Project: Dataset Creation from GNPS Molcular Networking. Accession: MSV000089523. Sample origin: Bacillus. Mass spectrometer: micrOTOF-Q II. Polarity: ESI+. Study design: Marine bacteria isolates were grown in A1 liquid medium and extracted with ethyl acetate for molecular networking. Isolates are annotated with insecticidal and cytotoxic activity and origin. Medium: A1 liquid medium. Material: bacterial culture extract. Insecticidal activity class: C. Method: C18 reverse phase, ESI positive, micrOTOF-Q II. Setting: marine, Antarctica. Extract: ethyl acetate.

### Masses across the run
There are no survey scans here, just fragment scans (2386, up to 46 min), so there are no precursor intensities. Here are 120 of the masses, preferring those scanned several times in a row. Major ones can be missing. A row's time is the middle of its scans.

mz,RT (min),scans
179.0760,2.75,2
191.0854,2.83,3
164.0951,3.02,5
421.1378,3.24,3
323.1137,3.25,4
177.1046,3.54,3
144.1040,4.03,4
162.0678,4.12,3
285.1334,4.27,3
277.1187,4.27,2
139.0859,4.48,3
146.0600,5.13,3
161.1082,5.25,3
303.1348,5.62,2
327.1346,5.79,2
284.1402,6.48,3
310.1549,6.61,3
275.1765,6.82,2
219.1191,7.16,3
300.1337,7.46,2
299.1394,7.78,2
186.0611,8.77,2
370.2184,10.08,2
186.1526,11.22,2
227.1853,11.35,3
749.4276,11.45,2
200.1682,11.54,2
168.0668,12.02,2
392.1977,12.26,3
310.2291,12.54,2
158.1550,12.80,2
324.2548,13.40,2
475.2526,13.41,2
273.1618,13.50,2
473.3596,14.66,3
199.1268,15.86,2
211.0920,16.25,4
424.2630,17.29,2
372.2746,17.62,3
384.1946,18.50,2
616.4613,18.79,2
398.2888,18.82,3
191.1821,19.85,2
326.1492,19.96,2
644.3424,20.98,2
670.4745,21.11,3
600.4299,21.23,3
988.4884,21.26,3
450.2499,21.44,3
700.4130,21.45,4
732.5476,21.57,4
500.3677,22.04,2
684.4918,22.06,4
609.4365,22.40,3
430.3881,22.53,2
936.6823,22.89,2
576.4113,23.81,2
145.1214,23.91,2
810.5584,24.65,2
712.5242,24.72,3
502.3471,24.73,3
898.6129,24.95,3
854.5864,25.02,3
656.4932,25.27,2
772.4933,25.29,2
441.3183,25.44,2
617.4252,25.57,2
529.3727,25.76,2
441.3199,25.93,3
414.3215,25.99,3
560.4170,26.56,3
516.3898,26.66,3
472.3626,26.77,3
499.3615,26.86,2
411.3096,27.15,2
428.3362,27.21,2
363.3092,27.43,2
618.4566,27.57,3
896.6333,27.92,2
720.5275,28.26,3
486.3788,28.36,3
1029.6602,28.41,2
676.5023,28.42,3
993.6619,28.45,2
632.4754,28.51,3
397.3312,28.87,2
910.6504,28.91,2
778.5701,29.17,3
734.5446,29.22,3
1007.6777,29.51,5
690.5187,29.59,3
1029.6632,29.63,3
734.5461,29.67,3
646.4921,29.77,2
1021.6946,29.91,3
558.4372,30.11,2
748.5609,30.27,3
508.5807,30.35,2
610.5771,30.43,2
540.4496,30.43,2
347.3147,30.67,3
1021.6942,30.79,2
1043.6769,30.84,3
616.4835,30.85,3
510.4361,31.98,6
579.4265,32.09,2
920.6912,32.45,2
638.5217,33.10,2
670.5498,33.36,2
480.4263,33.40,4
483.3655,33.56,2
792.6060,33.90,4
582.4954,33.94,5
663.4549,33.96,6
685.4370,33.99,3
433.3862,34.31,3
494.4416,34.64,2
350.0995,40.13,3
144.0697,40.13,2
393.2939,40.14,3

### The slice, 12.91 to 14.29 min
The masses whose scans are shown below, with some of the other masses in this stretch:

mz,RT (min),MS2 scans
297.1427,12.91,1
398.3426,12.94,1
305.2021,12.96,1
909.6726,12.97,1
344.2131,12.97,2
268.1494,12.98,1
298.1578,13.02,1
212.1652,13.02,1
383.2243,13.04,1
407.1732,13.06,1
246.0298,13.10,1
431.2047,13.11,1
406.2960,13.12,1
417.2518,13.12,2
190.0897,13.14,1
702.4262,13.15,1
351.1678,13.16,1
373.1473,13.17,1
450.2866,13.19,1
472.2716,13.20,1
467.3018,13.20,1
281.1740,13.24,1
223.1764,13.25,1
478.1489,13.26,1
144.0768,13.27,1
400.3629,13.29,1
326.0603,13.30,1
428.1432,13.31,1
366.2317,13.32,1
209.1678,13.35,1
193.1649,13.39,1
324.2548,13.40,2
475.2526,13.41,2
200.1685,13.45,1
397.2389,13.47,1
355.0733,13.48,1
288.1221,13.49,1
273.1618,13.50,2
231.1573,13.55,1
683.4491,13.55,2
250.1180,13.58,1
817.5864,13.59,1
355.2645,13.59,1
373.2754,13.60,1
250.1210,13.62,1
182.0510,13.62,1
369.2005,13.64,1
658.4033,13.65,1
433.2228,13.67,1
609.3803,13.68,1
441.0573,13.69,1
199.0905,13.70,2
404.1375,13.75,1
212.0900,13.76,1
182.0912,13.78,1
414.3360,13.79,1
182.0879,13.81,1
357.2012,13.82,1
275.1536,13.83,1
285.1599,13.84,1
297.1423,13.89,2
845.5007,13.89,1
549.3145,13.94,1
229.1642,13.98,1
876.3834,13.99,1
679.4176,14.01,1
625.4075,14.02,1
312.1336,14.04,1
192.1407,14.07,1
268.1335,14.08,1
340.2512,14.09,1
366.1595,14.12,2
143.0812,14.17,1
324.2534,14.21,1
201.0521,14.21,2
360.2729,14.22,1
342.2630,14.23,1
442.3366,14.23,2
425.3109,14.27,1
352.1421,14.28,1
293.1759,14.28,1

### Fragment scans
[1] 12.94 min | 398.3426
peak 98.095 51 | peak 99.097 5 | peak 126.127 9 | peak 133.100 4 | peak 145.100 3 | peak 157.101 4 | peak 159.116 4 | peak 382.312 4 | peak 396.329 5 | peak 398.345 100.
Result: Level 3: C27H43NO | [M+H]+ | Solanidine or isomer | CC1CCC2C(C)C3C(CC4C5CC=C6CC(O)CCC6(C)C5CCC43C)N2C1.
Fragment ions: 382.312 C26H40NO+ loss of CH4; 159.116 C12H15+; 157.101 C12H13+; 145.100 C11H13+; 133.100 C10H13+; 126.127 C8H16N+; 98.095 C6H12N+

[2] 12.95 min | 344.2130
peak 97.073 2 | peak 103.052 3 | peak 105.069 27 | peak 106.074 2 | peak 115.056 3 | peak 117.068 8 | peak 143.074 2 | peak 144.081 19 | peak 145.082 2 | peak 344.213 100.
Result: Tentative composition C23H26N3+. Confidence 0.66.
Possible structures for C23H26N3 [M]+ (probability): Cc1c(C)[n+](CCc2c[nH]c3ccccc23)cn1CCc1ccccc1 (0.13); none of these (0.87)
Fragment ions: 344.213 C23H26N3+ (precursor); 144.081 C10H10N+; 117.068 C9H9+; 105.069 C8H9+; 103.052 C8H7+

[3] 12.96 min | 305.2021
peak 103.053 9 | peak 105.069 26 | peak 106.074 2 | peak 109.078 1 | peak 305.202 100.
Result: [M+H]+ of C21H24N2, probably Maritupirdine, Cc1ccc2c(c1)c1c(n2CCc2ccccc2)CCN(C)C1. Confidence 0.89.
Possible structures for C21H24N2 [M+H]+ (probability): Maritupirdine, Cc1ccc2c(c1)c1c(n2CCc2ccccc2)CCN(C)C1 (0.89); none of these (0.11)
Fragment ions: 305.202 C21H25N2+ (precursor); 105.069 C8H9+ (piece *CCc1ccccc1); 103.053 C8H7+

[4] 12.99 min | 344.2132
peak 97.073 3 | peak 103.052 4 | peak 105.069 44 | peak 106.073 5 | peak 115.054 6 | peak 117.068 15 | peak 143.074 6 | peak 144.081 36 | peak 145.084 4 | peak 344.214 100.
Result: Tentative composition C23H26N3+. Confidence 0.66.
Possible structures for C23H26N3 [M]+ (probability): Cc1c(C)[n+](CCc2c[nH]c3ccccc23)cn1CCc1ccccc1 (0.13); none of these (0.87)
Fragment ions: 344.214 C23H26N3+ (precursor); 144.081 C10H10N+; 117.068 C9H9+; 115.054 C9H7+; 105.069 C8H9+

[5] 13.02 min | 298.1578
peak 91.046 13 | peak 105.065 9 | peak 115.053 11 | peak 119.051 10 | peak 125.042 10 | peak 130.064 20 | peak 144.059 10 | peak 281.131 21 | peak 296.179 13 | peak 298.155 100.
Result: Losses from the precursor: NH3 to 281.131. Formula candidates: C14H24N3O2S+ 0.74. If right, neutral C14H23N3O2S, [M+H]+. Assuming C14H24N3O2S+: assigned product ions: 281.131 C14H21N2O2S+, 144.059 C5H10N3S+, 130.064 C9H8N+, 125.042 C7H9S+, 119.051 C5H11OS+, 115.053 C9H7+, 105.065 C3H9N2O2+.

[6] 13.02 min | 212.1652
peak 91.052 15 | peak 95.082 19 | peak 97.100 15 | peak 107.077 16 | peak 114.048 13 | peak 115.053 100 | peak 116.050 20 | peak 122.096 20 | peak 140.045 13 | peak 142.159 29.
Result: Tentative composition C12H22NO2+. Confidence 0.73.
Fragment ions: 142.159 C9H20N+ loss of C3H2O2; 122.096 C8H12N+ loss of C4H10O2; 115.053 C9H7+; 97.100 C7H13+ loss of C5H9NO2; 91.052 C7H7+

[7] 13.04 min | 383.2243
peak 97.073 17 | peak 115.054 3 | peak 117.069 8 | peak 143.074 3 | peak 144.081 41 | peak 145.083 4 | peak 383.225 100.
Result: Tentative composition C25H27N4+. Confidence 0.81.
Fragment ions: 383.225 C25H27N4+ (precursor); 144.081 C10H10N+; 117.069 C9H9+; 115.054 C9H7+

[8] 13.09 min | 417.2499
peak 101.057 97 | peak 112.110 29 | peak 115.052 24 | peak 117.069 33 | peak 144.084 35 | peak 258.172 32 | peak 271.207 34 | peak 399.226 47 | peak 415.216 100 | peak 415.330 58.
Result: Low-mass fragments fit 112.110 C7H14N+.

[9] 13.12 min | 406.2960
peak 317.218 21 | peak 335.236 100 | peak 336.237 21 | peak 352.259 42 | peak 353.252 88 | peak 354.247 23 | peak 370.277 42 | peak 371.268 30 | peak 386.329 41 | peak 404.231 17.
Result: Tentative composition C24H40NO4+.

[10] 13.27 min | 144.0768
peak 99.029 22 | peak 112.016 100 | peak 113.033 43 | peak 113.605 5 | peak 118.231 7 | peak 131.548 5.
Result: C5H10N3O2+; most likely C5H9N3O2 as [M+H]+. No structure assigned. Much of the strong signal is not assigned to this ion.

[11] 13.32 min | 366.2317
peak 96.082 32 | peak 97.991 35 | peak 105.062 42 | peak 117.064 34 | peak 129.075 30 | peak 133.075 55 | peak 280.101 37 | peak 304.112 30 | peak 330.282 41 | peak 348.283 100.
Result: Low-mass fragments fit 96.082 C6H10N+.

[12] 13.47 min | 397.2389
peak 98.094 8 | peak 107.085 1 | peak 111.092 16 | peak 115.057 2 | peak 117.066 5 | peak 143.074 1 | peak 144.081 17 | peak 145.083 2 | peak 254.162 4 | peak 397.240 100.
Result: Low-mass fragments fit 111.092 C6H11N2+, 98.094 C6H12N+.

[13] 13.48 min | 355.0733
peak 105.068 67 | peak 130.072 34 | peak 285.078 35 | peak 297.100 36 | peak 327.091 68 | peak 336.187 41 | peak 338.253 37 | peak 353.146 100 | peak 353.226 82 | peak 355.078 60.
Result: Unknown.

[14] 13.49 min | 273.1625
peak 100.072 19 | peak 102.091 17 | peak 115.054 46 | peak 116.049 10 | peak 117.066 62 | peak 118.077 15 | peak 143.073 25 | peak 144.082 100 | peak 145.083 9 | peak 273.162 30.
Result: C16H21N2O2+; most likely C16H20N2O2 as [M+H]+. No structure assigned. Confidence 0.89. Class: Indoles and derivatives.
Fragment ions: 144.082 C10H10N+ loss of C6H11NO2; 117.066 C4H9N2O2+ loss of C12H12; 116.049 C8H6N+ loss of C8H15NO2; 115.054 C9H7+ loss of C7H14N2O2; 102.091 C5H12NO+ loss of C11H9NO

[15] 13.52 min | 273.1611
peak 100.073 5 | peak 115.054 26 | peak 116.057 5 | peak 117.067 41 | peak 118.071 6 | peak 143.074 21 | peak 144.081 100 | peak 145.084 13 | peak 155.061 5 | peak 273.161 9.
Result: C16H21N2O2+; most likely C16H20N2O2 as [M+H]+. No structure assigned. Confidence 0.90.
Fragment ions: 273.161 C16H21N2O2+ (precursor); 155.061 C10H7N2+ loss of C6H14O2; 144.081 C10H10N+ loss of C6H11NO2; 117.067 C4H9N2O2+ loss of C12H12; 115.054 C9H7+ loss of C7H14N2O2; 100.073 C5H10NO+ loss of C11H11NO

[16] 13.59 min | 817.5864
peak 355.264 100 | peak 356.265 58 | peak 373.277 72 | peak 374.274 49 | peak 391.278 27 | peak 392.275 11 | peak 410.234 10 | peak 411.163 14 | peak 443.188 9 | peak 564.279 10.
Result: Tentative composition C48H81O10+.

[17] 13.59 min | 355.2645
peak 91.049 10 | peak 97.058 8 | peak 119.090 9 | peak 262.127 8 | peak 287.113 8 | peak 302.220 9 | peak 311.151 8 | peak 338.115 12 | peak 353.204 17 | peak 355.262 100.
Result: Tentative composition C24H35O2+. Another ion of the same compound would help confirm this.

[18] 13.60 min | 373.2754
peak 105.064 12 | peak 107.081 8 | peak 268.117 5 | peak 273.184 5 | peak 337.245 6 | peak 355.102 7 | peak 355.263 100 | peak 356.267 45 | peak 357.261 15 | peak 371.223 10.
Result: C24H37O3+; most likely C24H36O3 as [M+H]+. No structure assigned. Confidence 0.81. Class: Steroids and steroid derivatives.
Fragment ions: 355.263 C24H35O2+ loss of H2O; 273.184 C18H25O2+ loss of C6H12O

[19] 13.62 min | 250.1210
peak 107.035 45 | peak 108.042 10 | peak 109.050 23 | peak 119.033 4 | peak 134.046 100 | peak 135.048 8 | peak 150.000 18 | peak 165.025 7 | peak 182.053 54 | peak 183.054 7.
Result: Formula candidates: C12H16N3O3+ 0.09.

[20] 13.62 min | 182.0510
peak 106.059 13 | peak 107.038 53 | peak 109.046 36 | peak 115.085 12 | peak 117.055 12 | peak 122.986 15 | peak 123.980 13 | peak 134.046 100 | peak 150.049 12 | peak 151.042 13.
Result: [M+H]+ of C6H7N5S, probably 6-Methylthioguanine, CSc1nc(N)nc2[nH]cnc12.

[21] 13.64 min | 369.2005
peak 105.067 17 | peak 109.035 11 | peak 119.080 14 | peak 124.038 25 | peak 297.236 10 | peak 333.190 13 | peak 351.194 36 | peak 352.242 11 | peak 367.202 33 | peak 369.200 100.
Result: Unassigned.

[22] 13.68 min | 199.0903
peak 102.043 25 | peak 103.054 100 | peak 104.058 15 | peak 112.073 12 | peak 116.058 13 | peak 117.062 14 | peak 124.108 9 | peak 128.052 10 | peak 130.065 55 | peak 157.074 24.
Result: Formula candidates: C9H15N2OS+ 0.35.

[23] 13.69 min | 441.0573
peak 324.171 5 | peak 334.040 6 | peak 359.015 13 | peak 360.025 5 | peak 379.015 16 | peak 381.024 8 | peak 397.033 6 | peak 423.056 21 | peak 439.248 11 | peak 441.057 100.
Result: The ion is C18H13ClF3N4O4+. Confidence 0.95. Class: Quinolines and derivatives.
Fragment ions: 441.057 C18H13ClF3N4O4+ (precursor); 397.033 C16H9ClF3N4O3+ loss of C2H4O; 381.024 C17H9ClF3N2O3+ loss of CH4N2O

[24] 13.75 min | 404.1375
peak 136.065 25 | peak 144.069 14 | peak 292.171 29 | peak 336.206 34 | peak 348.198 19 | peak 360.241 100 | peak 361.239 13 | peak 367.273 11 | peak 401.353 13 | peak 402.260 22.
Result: Tentative composition C16H23N5NaO4S+. Another ion of the same compound would help confirm this.

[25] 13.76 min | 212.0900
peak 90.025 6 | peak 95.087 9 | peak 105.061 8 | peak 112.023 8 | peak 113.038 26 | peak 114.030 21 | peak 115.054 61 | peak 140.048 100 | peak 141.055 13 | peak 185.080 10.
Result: Formula candidates: C10H14NO4+ 0.26.

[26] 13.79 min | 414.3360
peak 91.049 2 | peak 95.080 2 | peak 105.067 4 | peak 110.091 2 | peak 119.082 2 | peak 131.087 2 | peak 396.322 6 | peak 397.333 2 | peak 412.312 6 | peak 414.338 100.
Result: Tentative composition C27H44NO2+.

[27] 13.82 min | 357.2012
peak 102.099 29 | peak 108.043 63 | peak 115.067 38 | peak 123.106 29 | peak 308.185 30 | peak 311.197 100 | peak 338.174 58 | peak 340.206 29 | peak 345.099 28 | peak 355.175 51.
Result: Losses from the precursor: CH2O2 to 311.197.

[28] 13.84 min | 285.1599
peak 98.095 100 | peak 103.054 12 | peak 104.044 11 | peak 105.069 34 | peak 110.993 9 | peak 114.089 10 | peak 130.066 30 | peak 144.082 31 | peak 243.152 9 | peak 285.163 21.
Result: C17H21N2O2+; most likely C17H20N2O2 as [M+H]+. No structure assigned. Confidence 0.70.
Fragment ions: 130.066 C9H8N+ loss of C8H13NO2; 105.069 C8H9+ loss of C9H12N2O2; 103.054 C8H7+ loss of C9H14N2O2; 98.095 C6H12N+ loss of C11H9NO2

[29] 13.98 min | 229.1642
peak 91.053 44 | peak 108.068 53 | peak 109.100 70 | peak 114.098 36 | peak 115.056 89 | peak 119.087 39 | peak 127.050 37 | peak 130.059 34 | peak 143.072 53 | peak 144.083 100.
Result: Unknown.

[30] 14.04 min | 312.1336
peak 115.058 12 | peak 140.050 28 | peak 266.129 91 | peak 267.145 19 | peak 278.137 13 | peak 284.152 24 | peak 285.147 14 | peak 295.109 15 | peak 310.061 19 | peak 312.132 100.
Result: Tentative composition C17H18N3O3+.

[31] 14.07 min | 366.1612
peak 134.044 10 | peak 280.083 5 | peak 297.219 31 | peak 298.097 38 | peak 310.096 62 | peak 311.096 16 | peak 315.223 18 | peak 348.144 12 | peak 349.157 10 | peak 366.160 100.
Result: Losses from the precursor: C4H8 to 310.096, C5H8 to 298.097.

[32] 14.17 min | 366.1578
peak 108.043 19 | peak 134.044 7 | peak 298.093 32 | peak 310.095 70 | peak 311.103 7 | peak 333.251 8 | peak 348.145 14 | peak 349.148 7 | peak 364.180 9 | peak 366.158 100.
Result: Losses from the precursor: H2O to 348.145, C4H8 to 310.095, C5H8 to 298.093.

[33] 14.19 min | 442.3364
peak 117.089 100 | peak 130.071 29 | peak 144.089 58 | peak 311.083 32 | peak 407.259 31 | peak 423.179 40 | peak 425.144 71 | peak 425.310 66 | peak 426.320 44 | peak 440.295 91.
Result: Losses from the precursor: NH3 to 425.310.

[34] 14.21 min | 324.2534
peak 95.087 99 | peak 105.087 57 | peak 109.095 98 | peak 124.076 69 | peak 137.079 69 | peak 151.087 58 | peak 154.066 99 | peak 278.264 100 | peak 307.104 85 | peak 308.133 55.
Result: Low-mass fragments fit 95.087 C7H11+.

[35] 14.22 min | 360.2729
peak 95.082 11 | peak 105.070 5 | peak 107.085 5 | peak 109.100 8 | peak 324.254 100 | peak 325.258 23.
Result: C19H38NO5+; most likely C19H37NO5 as [M+H]+. No structure assigned. Confidence 0.75.
Fragment ions: 324.254 C19H34NO3+ loss of 2 H2O; 109.100 C8H13+; 107.085 C8H11+; 105.070 C8H9+

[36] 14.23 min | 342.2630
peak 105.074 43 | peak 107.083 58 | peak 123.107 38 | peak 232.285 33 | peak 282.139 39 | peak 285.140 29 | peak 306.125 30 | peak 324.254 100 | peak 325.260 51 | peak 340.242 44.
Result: Tentative composition C19H36NO4+. Another ion of the same compound would help confirm this. Much of the strong signal is not assigned to this ion.

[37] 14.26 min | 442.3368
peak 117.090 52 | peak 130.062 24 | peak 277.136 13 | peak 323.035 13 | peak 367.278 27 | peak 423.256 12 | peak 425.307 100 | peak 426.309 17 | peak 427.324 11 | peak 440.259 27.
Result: Losses from the precursor: NH3 to 425.307.

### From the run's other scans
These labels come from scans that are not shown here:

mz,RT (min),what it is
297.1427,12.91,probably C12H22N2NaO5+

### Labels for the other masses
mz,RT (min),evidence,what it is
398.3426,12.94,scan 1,"tentatively Solanidine or an isomer, C27H43NO [M+H]+"
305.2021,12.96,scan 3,"likely Maritupirdine, C21H24N2 [M+H]+"
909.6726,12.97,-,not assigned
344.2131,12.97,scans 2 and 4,tentatively C23H26N3+
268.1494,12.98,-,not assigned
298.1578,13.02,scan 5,not assigned
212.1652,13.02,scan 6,tentatively C12H22NO2+
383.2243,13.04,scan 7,tentatively C25H27N4+
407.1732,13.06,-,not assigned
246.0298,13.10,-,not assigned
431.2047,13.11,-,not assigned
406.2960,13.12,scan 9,tentatively C24H40NO4+
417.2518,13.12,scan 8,not assigned
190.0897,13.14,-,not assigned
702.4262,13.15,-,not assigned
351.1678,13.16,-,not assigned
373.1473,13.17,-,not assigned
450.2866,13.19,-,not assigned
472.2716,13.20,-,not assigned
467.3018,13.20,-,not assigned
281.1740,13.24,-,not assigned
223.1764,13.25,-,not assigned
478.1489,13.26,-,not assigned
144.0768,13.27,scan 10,probably C5H9N3O2 [M+H]+ (the spectrum may be mixed)
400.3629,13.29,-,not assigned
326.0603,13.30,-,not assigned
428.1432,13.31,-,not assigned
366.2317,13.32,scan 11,not assigned
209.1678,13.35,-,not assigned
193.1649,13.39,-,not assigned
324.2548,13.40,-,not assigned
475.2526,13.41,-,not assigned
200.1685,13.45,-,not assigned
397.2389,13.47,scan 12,not assigned
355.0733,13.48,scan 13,not assigned
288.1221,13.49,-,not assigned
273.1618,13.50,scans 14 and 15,probably C16H20N2O2 [M+H]+
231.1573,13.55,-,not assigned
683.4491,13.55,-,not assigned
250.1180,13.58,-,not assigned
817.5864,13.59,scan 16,tentatively C48H81O10+
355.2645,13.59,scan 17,tentatively C24H35O2+
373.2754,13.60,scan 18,probably C24H36O3 [M+H]+
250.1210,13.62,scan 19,not assigned
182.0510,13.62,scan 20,"likely 6-Methylthioguanine, C6H7N5S [M+H]+"
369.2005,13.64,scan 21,not assigned
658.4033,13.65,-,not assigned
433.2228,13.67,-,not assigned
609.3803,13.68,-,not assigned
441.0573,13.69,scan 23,C18H13ClF3N4O4+
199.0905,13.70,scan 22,not assigned
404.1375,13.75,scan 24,tentatively C16H23N5NaO4S+
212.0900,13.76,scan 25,not assigned
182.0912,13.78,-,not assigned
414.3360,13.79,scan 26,tentatively C27H44NO2+
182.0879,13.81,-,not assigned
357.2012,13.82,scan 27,not assigned
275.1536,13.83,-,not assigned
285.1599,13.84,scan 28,probably C17H20N2O2 [M+H]+
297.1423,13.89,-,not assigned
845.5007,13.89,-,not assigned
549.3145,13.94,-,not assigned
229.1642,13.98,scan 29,not assigned
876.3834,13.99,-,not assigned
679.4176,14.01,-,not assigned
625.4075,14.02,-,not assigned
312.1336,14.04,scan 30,tentatively C17H18N3O3+
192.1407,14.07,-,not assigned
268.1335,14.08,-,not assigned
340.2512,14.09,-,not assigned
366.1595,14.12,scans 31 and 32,not assigned
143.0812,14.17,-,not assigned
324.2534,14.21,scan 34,not assigned
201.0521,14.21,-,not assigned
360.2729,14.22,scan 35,probably C19H37NO5 [M+H]+
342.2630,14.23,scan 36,tentatively C19H36NO4+ (the spectrum may be mixed)
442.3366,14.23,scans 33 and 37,not assigned
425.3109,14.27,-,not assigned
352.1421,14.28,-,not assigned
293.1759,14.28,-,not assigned